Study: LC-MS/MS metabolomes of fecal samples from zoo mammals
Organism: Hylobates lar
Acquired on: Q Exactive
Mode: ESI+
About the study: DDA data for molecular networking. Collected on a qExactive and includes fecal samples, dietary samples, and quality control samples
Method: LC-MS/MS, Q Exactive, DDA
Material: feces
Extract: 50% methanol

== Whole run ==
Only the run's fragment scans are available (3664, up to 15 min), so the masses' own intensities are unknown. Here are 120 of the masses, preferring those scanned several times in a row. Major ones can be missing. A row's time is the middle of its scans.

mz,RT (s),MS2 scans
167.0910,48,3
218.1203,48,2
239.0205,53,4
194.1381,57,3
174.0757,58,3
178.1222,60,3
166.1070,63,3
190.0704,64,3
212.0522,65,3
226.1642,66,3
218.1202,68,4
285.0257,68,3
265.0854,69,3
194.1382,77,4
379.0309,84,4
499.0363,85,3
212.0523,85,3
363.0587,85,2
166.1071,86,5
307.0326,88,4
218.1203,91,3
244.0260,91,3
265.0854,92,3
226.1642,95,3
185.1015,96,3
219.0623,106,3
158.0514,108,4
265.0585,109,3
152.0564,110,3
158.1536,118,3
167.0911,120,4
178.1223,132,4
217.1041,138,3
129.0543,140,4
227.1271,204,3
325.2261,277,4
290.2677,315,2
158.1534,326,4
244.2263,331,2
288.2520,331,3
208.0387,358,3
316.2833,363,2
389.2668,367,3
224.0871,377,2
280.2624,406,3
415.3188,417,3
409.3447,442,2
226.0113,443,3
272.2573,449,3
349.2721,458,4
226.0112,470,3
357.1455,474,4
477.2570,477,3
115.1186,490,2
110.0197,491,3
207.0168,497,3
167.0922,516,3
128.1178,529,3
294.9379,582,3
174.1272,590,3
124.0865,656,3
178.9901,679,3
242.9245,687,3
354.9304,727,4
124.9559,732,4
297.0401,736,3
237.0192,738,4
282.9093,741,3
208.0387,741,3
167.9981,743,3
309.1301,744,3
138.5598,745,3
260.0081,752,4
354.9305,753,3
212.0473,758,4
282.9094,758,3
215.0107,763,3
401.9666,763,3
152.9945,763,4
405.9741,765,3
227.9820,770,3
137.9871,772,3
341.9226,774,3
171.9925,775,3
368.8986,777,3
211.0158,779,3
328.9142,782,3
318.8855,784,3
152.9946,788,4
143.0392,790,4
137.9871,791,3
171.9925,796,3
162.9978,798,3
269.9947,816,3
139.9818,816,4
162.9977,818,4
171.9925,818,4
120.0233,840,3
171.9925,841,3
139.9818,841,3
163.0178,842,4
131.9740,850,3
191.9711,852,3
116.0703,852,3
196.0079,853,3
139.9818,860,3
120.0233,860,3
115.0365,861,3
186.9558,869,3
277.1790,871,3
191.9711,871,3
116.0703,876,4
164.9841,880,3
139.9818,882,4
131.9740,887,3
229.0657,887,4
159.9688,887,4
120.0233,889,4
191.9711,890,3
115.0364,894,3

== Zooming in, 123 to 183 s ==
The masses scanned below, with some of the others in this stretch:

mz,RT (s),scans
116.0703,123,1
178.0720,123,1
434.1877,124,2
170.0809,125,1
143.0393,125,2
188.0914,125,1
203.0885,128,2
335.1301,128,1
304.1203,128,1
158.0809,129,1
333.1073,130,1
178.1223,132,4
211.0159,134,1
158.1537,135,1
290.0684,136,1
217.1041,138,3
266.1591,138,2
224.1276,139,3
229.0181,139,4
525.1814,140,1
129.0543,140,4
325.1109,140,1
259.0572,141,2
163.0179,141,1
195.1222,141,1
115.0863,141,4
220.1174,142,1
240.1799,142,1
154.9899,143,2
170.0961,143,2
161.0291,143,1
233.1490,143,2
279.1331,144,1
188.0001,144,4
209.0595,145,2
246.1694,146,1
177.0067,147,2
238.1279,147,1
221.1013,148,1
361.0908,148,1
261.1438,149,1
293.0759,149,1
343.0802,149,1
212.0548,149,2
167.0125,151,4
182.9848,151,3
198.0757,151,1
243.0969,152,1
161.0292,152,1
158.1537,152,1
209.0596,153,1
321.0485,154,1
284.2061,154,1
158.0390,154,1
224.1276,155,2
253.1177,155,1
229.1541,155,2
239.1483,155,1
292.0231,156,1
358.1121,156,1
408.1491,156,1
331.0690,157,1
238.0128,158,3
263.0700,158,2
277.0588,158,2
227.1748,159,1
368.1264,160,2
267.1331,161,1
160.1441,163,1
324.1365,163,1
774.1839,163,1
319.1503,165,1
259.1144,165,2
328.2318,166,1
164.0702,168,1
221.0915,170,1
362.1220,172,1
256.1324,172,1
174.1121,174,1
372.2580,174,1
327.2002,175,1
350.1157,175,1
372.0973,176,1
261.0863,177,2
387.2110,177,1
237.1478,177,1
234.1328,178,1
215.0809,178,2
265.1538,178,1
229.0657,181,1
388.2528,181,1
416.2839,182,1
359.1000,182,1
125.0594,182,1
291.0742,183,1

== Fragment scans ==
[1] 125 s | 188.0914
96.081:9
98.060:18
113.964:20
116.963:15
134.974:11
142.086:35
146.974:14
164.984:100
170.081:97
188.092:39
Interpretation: Ion formula C8H14NO4+; adduct and structure open.

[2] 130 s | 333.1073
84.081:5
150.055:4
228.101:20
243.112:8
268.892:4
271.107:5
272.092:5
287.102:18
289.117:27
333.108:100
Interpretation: Ion formula probably C16H17N2O6+. Estimated probability 0.53.
Peaks: 84.081 C5H10N+ | 150.055 C8H8NO2+ (loss of C8H9NO4) | 228.101 C14H14NO2+ (loss of C2H3NO4) | 243.112 C14H15N2O2+ (loss of C2H2O4) | 271.107 C15H15N2O3+ (loss of CH2O3) | 272.092 C15H14NO4+ (loss of CH3NO2) | 287.102 C15H15N2O4+ (loss of CH2O2) | 289.117 C15H17N2O4+ (loss of CO2) | 333.108 precursor

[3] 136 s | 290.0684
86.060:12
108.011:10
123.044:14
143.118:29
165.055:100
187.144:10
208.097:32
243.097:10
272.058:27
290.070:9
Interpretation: Ion C11H16NO6S+, likely [M+H]+ of C11H15NO6S; structure open. Estimated probability 0.95.
Peaks: 86.060 C4H8NO+ | 108.011 C2H6NO2S+ (loss of C9H10O4) | 123.044 C7H7O2+ (loss of C4H9NO4S) | 165.055 C9H9O3+ (loss of C2H7NO3S) | 208.097 C11H14NO3+ (loss of H2O3S) | 272.058 C11H14NO5S+ (loss of H2O) | 290.070 precursor
Possible structures for C11H15NO6S [M+H]+ (probability): O=C(CCc1ccc(O)c(O)c1)NCCS(=O)(=O)O (in silico), p=17% | something else, p=83%

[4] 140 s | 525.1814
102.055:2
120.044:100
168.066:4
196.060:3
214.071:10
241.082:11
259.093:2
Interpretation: [M+H]+ of C22H28N4O11; best candidate, uncertain: Nc1ccc(C(=O)NC(CCC(=O)NC(CCC(=O)NC(CCC(=O)O)C(=O)O)C(=O)O)C(=O)O)cc1. Estimated probability 0.69. Class: Carboxylic acids and derivatives.
Peaks: 120.044 C7H6NO+ | 214.071 C9H12NO5+ | 241.082 C10H13N2O5+
Possible structures for C22H28N4O11 [M+H]+ (probability): Nc1ccc(C(=O)NC(CCC(=O)NC(CCC(=O)NC(CCC(=O)O)C(=O)O)C(=O)O)C(=O)O)cc1, p=69% | something else, p=31%

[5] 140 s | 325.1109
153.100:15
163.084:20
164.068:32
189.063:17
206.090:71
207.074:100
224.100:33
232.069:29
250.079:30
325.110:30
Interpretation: Precursor loses C2H5NO2 to 250.079. No confident formula. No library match.

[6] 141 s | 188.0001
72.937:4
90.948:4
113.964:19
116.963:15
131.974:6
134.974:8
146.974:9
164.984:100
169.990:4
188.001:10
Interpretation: Reads as inorganic or metal-containing ion. Estimated probability 0.80.

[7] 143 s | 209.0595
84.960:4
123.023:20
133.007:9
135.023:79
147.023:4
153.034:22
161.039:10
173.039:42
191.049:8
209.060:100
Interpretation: Reads as calcium adduct ion (CaC8H13N2O2+). This scan alone may not settle the call. Estimated probability 0.81.

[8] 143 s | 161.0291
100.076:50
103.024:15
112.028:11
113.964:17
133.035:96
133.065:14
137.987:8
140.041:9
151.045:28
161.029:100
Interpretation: Precursor loses CO to 133.035. No confident formula. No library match.

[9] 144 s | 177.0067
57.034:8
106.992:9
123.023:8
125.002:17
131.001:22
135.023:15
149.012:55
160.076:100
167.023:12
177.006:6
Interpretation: Reads as calcium adduct ion (CaC5H8NO2Na+). Estimated probability 0.77.

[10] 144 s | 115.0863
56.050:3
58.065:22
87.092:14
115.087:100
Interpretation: [M+H]+ of C5H10N2O; best candidate, uncertain: 1,3-Dimethyl-2-imidazolidinone, CN1CCN(C)C1=O. Estimated probability 0.68.
Peaks: 56.050 C3H6N+ (loss of C2H5NO) | 58.065 C3H8N+ (loss of C2H3NO) | 87.092 C4H11N2+ (loss of CO) | 115.087 precursor
Possible structures for C5H10N2O [M+H]+ (probability): 1,3-Dimethyl-2-imidazolidinone, CN1CCN(C)C1=O, p=68% | 1-methylpiperazin-2-one, CN1CCNCC1=O, p=7% | something else, p=25%

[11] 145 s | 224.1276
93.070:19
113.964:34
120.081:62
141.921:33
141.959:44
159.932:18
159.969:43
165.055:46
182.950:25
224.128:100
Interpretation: Ion formula probably C12H18NO3+. This scan alone may not settle the call. Much of the strong signal is not assigned to this ion.

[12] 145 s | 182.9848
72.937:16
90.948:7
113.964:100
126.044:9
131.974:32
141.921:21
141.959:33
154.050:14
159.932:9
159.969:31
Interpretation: Reads as inorganic or metal-containing ion. Estimated probability 0.80.

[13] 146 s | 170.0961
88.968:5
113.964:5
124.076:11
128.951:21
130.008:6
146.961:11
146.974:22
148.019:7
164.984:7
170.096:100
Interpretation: Ion formula probably C12H12N+.

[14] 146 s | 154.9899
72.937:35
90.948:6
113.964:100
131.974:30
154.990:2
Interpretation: Reads as inorganic or metal-containing ion. Estimated probability 0.80.

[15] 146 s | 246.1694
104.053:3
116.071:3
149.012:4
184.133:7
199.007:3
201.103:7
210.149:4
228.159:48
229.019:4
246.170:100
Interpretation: Ion formula probably C12H24NO4+. Estimated probability 0.88.
Peaks: 116.071 C5H10NO2+ (loss of C7H14O2) | 184.133 C10H18NO2+ (loss of C2H6O2) | 210.149 C12H20NO2+ (loss of 2 H2O) | 228.159 C12H22NO3+ (loss of H2O) | 246.170 precursor

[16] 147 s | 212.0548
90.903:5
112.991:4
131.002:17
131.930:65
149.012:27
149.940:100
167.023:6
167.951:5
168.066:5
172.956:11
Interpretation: Ion formula probably C9H10NO5+. This scan alone may not settle the call. Much of the strong signal is not assigned to this ion.

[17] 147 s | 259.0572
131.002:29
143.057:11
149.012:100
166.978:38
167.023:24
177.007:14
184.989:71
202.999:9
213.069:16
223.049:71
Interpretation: Ion formula probably C9H16KO6+. This ion alone may not settle the call. Much of the strong signal is not assigned to this ion.

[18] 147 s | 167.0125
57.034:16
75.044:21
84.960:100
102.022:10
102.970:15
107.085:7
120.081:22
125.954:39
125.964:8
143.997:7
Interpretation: Reads as inorganic or metal-containing ion. This scan alone may not settle the call. Estimated probability 0.78.

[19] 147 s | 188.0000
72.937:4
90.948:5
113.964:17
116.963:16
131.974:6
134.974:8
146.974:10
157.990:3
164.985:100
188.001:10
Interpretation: Reads as inorganic or metal-containing ion. Estimated probability 0.80.

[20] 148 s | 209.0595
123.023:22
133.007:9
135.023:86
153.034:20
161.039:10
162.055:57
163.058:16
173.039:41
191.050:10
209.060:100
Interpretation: Reads as calcium adduct ion (CaC8H13N2O2+). Estimated probability 0.83.

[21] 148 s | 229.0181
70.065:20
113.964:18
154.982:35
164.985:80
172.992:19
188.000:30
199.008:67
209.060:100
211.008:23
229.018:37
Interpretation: Reads as iron adduct ion (FeC5H17O4S+). This scan alone may not settle the call. Estimated probability 0.87.

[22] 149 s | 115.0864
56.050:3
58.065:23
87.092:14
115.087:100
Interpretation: [M+H]+ of C5H10N2O; best candidate, uncertain: 1,3-Dimethyl-2-imidazolidinone, CN1CCN(C)C1=O. Estimated probability 0.68.
Peaks: 56.050 C3H6N+ (loss of C2H5NO) | 58.065 C3H8N+ (loss of C2H3NO) | 87.092 C4H11N2+ (loss of CO) | 115.087 precursor
Possible structures for C5H10N2O [M+H]+ (probability): 1,3-Dimethyl-2-imidazolidinone, CN1CCN(C)C1=O, p=68% | 1-methylpiperazin-2-one, CN1CCNCC1=O, p=7% | something else, p=25%

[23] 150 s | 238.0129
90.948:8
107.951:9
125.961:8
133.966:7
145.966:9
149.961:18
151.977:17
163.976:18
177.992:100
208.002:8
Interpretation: Reads as inorganic or metal-containing ion. Estimated probability 0.80.

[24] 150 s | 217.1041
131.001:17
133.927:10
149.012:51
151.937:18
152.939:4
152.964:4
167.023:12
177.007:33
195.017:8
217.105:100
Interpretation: Ion formula probably C8H18NaO5+. This ion alone may not settle the call. Much of the strong signal is not assigned to this ion.

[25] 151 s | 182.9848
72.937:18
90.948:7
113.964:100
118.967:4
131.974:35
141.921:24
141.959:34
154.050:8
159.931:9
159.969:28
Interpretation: Reads as inorganic or metal-containing ion. Estimated probability 0.80.

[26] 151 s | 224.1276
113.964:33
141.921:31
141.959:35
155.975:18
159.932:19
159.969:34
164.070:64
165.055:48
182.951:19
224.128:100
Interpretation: Ion formula probably C12H18NO3+. This scan alone may not settle the call.

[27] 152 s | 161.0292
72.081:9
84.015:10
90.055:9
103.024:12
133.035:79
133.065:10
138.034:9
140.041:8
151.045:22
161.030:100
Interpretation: Reads as magnesium adduct ion (MgC4H9O5+). Estimated probability 0.55.

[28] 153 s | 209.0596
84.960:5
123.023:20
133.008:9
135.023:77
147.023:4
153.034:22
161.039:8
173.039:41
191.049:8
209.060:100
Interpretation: Ion formula probably C14H9O2+. This scan alone may not settle the call. Estimated probability 0.50.

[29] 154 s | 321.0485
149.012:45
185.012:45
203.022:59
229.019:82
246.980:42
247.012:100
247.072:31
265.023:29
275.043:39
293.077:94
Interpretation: Precursor loses CH2O2 to 275.043. No confident formula. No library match.

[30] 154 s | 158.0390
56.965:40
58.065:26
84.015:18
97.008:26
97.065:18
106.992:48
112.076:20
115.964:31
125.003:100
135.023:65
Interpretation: By mass alone: 97.065 C6H9O+, 58.065 C3H8N+. No confident formula. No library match.

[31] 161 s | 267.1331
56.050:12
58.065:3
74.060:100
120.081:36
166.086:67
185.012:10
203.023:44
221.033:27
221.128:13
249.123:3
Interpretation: Likely H-Thr-Phe-OH, CC(O)C(N)C(=O)NC(Cc1ccccc1)C(=O)O or a close isomer (C13H18N2O4, [M+H]+). Estimated probability 0.90.
Peaks: 56.050 C3H6N+ | 74.060 C3H8NO+ (loss of C10H11NO3) | 120.081 C8H10N+ (loss of C5H9NO4) | 166.086 C9H12NO2+ (loss of C4H7NO2) | 221.128 C12H17N2O2+ (loss of CH2O2)

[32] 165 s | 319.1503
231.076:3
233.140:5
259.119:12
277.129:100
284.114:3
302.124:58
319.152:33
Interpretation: Ion formula probably C14H19N6O3+. Estimated probability 0.77.
Peaks: 233.140 C12H17N4O+ (loss of C2H2N2O2) | 259.119 C13H15N4O2+ (loss of CH4N2O) | 277.129 C13H17N4O3+ (loss of CH2N2) | 302.124 C14H16N5O3+ (loss of NH3) | 319.152 precursor

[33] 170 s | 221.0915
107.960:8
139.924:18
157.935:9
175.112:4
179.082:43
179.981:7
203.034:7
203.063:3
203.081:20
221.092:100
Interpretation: Ion formula probably C11H13N2O3+. Estimated probability 0.75.
Peaks: 179.082 C9H11N2O2+ (loss of C2H2O) | 203.081 C11H11N2O2+ (loss of H2O) | 221.092 precursor

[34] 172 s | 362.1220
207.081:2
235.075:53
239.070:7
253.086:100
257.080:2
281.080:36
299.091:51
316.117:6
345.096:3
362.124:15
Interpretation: Ion formula C18H20NO7+; adduct and structure open. Estimated probability 1.00.
Peaks: 235.075 C16H11O2+ | 239.070 C15H11O3+ (loss of C3H9NO4) | 253.086 C16H13O3+ (loss of C2H7NO4) | 281.080 C17H13O4+ | 299.091 C17H15O5+ (loss of CH5NO2) | 316.117 C17H18NO5+ (loss of CH2O2) | 362.124 precursor

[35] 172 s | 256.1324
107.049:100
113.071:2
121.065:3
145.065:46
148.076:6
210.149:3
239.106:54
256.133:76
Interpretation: Ion formula C16H18NO2+; adduct and structure open. Estimated probability 1.00.
Peaks: 107.049 C7H7O+ (loss of C9H11NO) | 145.065 C10H9O+ (loss of C6H9NO) | 148.076 C9H10NO+ (loss of C7H8O) | 239.106 C16H15O2+ (loss of NH3) | 256.133 precursor

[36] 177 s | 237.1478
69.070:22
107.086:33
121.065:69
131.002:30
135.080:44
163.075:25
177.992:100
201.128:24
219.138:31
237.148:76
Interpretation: Ion formula C14H21O3+; adduct and structure open. Estimated probability 1.00.
Peaks: 69.070 C5H9+ (loss of C9H12O3) | 107.086 C8H11+ (loss of C6H10O3) | 121.065 C8H9O+ (loss of C6H12O2) | 135.080 C9H11O+ (loss of C5H10O2) | 163.075 C10H11O2+ (loss of C4H10O) | 201.128 C14H17O+ (loss of 2 H2O) | 219.138 C14H19O2+ (loss of H2O) | 237.148 precursor

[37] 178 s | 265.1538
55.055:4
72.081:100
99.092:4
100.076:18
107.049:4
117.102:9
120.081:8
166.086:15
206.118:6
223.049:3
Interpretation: Ion C14H21N2O3+, likely [M+H]+ of C14H20N2O3; structure open. Estimated probability 0.97.
Peaks: 55.055 C4H7+ | 72.081 C4H10N+ (loss of C10H11NO3) | 99.092 C5H11N2+ (loss of C9H10O3) | 100.076 C5H10NO+ (loss of C9H11NO2) | 107.049 C7H7O+ (loss of C7H14N2O2) | 117.102 C5H13N2O+ (loss of C9H8O2) | 120.081 C8H10N+ (loss of C6H11NO3) | 166.086 C9H12NO2+ (loss of C5H9NO) | 206.118 C12H16NO2+ (loss of C2H5NO)
Possible structures for C14H20N2O3 [M+H]+ (probability): Valylphenylalanine, CC(C)C(N)C(=O)NC(Cc1ccccc1)C(=O)O, p=38% | something else, p=62%

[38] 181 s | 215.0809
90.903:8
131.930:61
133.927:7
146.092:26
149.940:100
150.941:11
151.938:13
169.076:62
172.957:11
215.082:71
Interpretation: Ion formula probably C12H11N2O2+. Much of the strong signal is not assigned to this ion.

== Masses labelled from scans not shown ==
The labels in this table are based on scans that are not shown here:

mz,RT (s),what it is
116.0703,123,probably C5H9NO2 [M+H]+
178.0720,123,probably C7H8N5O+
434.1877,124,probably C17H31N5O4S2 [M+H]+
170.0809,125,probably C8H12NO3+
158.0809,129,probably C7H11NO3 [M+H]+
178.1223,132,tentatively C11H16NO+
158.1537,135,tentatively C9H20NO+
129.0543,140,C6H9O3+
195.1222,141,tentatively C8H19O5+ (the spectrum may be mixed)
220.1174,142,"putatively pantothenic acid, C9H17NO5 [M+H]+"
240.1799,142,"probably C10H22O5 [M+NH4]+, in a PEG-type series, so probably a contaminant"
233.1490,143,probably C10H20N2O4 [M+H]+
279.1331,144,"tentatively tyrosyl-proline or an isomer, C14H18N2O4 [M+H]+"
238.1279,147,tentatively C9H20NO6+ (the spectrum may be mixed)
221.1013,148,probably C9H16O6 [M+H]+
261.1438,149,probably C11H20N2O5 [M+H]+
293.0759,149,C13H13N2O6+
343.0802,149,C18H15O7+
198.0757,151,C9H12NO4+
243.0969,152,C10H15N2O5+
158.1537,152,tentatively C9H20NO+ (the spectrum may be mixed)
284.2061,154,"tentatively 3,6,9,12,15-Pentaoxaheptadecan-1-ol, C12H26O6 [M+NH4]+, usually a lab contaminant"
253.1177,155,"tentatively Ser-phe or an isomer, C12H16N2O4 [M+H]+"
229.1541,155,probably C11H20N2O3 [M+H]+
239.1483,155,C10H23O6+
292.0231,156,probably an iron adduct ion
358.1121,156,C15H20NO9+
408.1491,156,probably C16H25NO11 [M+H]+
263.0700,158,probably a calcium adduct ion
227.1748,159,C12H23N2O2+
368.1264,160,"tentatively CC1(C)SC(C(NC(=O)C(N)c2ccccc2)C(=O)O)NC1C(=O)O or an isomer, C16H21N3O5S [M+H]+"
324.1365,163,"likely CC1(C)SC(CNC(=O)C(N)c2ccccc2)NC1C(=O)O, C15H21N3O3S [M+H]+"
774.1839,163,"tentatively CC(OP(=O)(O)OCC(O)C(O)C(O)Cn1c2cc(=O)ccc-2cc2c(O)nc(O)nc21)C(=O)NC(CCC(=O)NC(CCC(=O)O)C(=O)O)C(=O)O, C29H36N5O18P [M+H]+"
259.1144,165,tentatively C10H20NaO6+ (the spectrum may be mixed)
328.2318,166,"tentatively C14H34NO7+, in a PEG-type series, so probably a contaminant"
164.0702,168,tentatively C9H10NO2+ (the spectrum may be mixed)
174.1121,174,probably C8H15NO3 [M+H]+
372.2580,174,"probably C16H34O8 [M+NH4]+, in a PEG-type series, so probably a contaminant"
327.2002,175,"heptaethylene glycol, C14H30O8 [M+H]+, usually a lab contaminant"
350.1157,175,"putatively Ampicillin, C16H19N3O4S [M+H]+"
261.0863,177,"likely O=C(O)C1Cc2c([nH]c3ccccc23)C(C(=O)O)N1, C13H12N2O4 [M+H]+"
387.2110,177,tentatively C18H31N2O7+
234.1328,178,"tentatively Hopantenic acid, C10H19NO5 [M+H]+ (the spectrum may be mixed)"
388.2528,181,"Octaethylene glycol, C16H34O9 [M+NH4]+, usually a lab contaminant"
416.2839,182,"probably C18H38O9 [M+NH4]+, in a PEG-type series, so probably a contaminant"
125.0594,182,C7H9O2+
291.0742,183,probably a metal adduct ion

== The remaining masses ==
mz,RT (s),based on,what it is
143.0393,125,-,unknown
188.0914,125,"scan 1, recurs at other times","probably C8H14NO4+ (perhaps background, or a peak's tail)"
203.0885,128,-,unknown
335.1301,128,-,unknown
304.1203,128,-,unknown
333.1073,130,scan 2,tentatively C16H17N2O6+
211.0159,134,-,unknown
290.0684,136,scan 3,probably C11H15NO6S [M+H]+
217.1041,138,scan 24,tentatively C8H18NaO5+ (the spectrum may be mixed)
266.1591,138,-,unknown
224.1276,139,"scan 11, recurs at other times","tentatively C12H18NO3+ (the spectrum may be mixed) (perhaps background, or a peak's tail)"
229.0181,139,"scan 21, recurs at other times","probably an iron adduct ion (perhaps background, or a peak's tail)"
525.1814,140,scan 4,"tentatively Nc1ccc(C(=O)NC(CCC(=O)NC(CCC(=O)NC(CCC(=O)O)C(=O)O)C(=O)O)C(=O)O)cc1, C22H28N4O11 [M+H]+"
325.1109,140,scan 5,unknown
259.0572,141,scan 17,tentatively C9H16KO6+ (the spectrum may be mixed)
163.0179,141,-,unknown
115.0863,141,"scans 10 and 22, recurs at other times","tentatively 1,3-Dimethyl-2-imidazolidinone, C5H10N2O [M+H]+ (perhaps background, or a peak's tail)"
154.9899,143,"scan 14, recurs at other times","probably an inorganic or metal-containing ion (perhaps background, or a peak's tail)"
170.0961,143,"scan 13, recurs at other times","tentatively C12H12N+ (perhaps background, or a peak's tail)"
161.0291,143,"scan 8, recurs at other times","unknown (perhaps background, or a peak's tail)"
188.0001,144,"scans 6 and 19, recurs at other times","probably an inorganic or metal-containing ion (perhaps background, or a peak's tail)"
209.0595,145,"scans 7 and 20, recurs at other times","probably a calcium adduct ion (perhaps background, or a peak's tail)"
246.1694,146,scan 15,tentatively C12H24NO4+
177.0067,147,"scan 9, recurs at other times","probably a calcium adduct ion (perhaps background, or a peak's tail)"
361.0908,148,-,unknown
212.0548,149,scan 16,tentatively C9H10NO5+ (the spectrum may be mixed)
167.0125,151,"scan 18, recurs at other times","probably an inorganic or metal-containing ion (perhaps background, or a peak's tail)"
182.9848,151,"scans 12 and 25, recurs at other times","probably an inorganic or metal-containing ion (perhaps background, or a peak's tail)"
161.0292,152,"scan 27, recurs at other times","probably a magnesium adduct ion (perhaps background, or a peak's tail)"
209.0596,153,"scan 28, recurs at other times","tentatively C14H9O2+ (perhaps background, or a peak's tail)"
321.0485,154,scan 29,unknown
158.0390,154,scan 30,unknown
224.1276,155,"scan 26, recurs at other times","tentatively C12H18NO3+ (perhaps background, or a peak's tail)"
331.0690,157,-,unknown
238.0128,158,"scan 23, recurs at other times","probably an inorganic or metal-containing ion (perhaps background, or a peak's tail)"
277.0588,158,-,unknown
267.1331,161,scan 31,"likely H-Thr-Phe-OH or an isomer, C13H18N2O4 [M+H]+"
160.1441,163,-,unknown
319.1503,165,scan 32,tentatively C14H19N6O3+
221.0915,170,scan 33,tentatively C11H13N2O3+
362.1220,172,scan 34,C18H20NO7+
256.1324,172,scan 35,C16H18NO2+
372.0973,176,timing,probably [M+Na]+ of the molecule that gives 350.1157 (putatively Ampicillin)
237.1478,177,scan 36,C14H21O3+
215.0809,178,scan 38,tentatively C12H11N2O2+ (the spectrum may be mixed)
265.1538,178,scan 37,probably C14H20N2O3 [M+H]+
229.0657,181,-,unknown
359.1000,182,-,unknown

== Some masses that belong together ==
- At 175 s, 2 masses probably come from one molecule, putatively Ampicillin (C16H19N3O4S): 350.1157 [M+H]+ and 372.0973 [M+Na]+.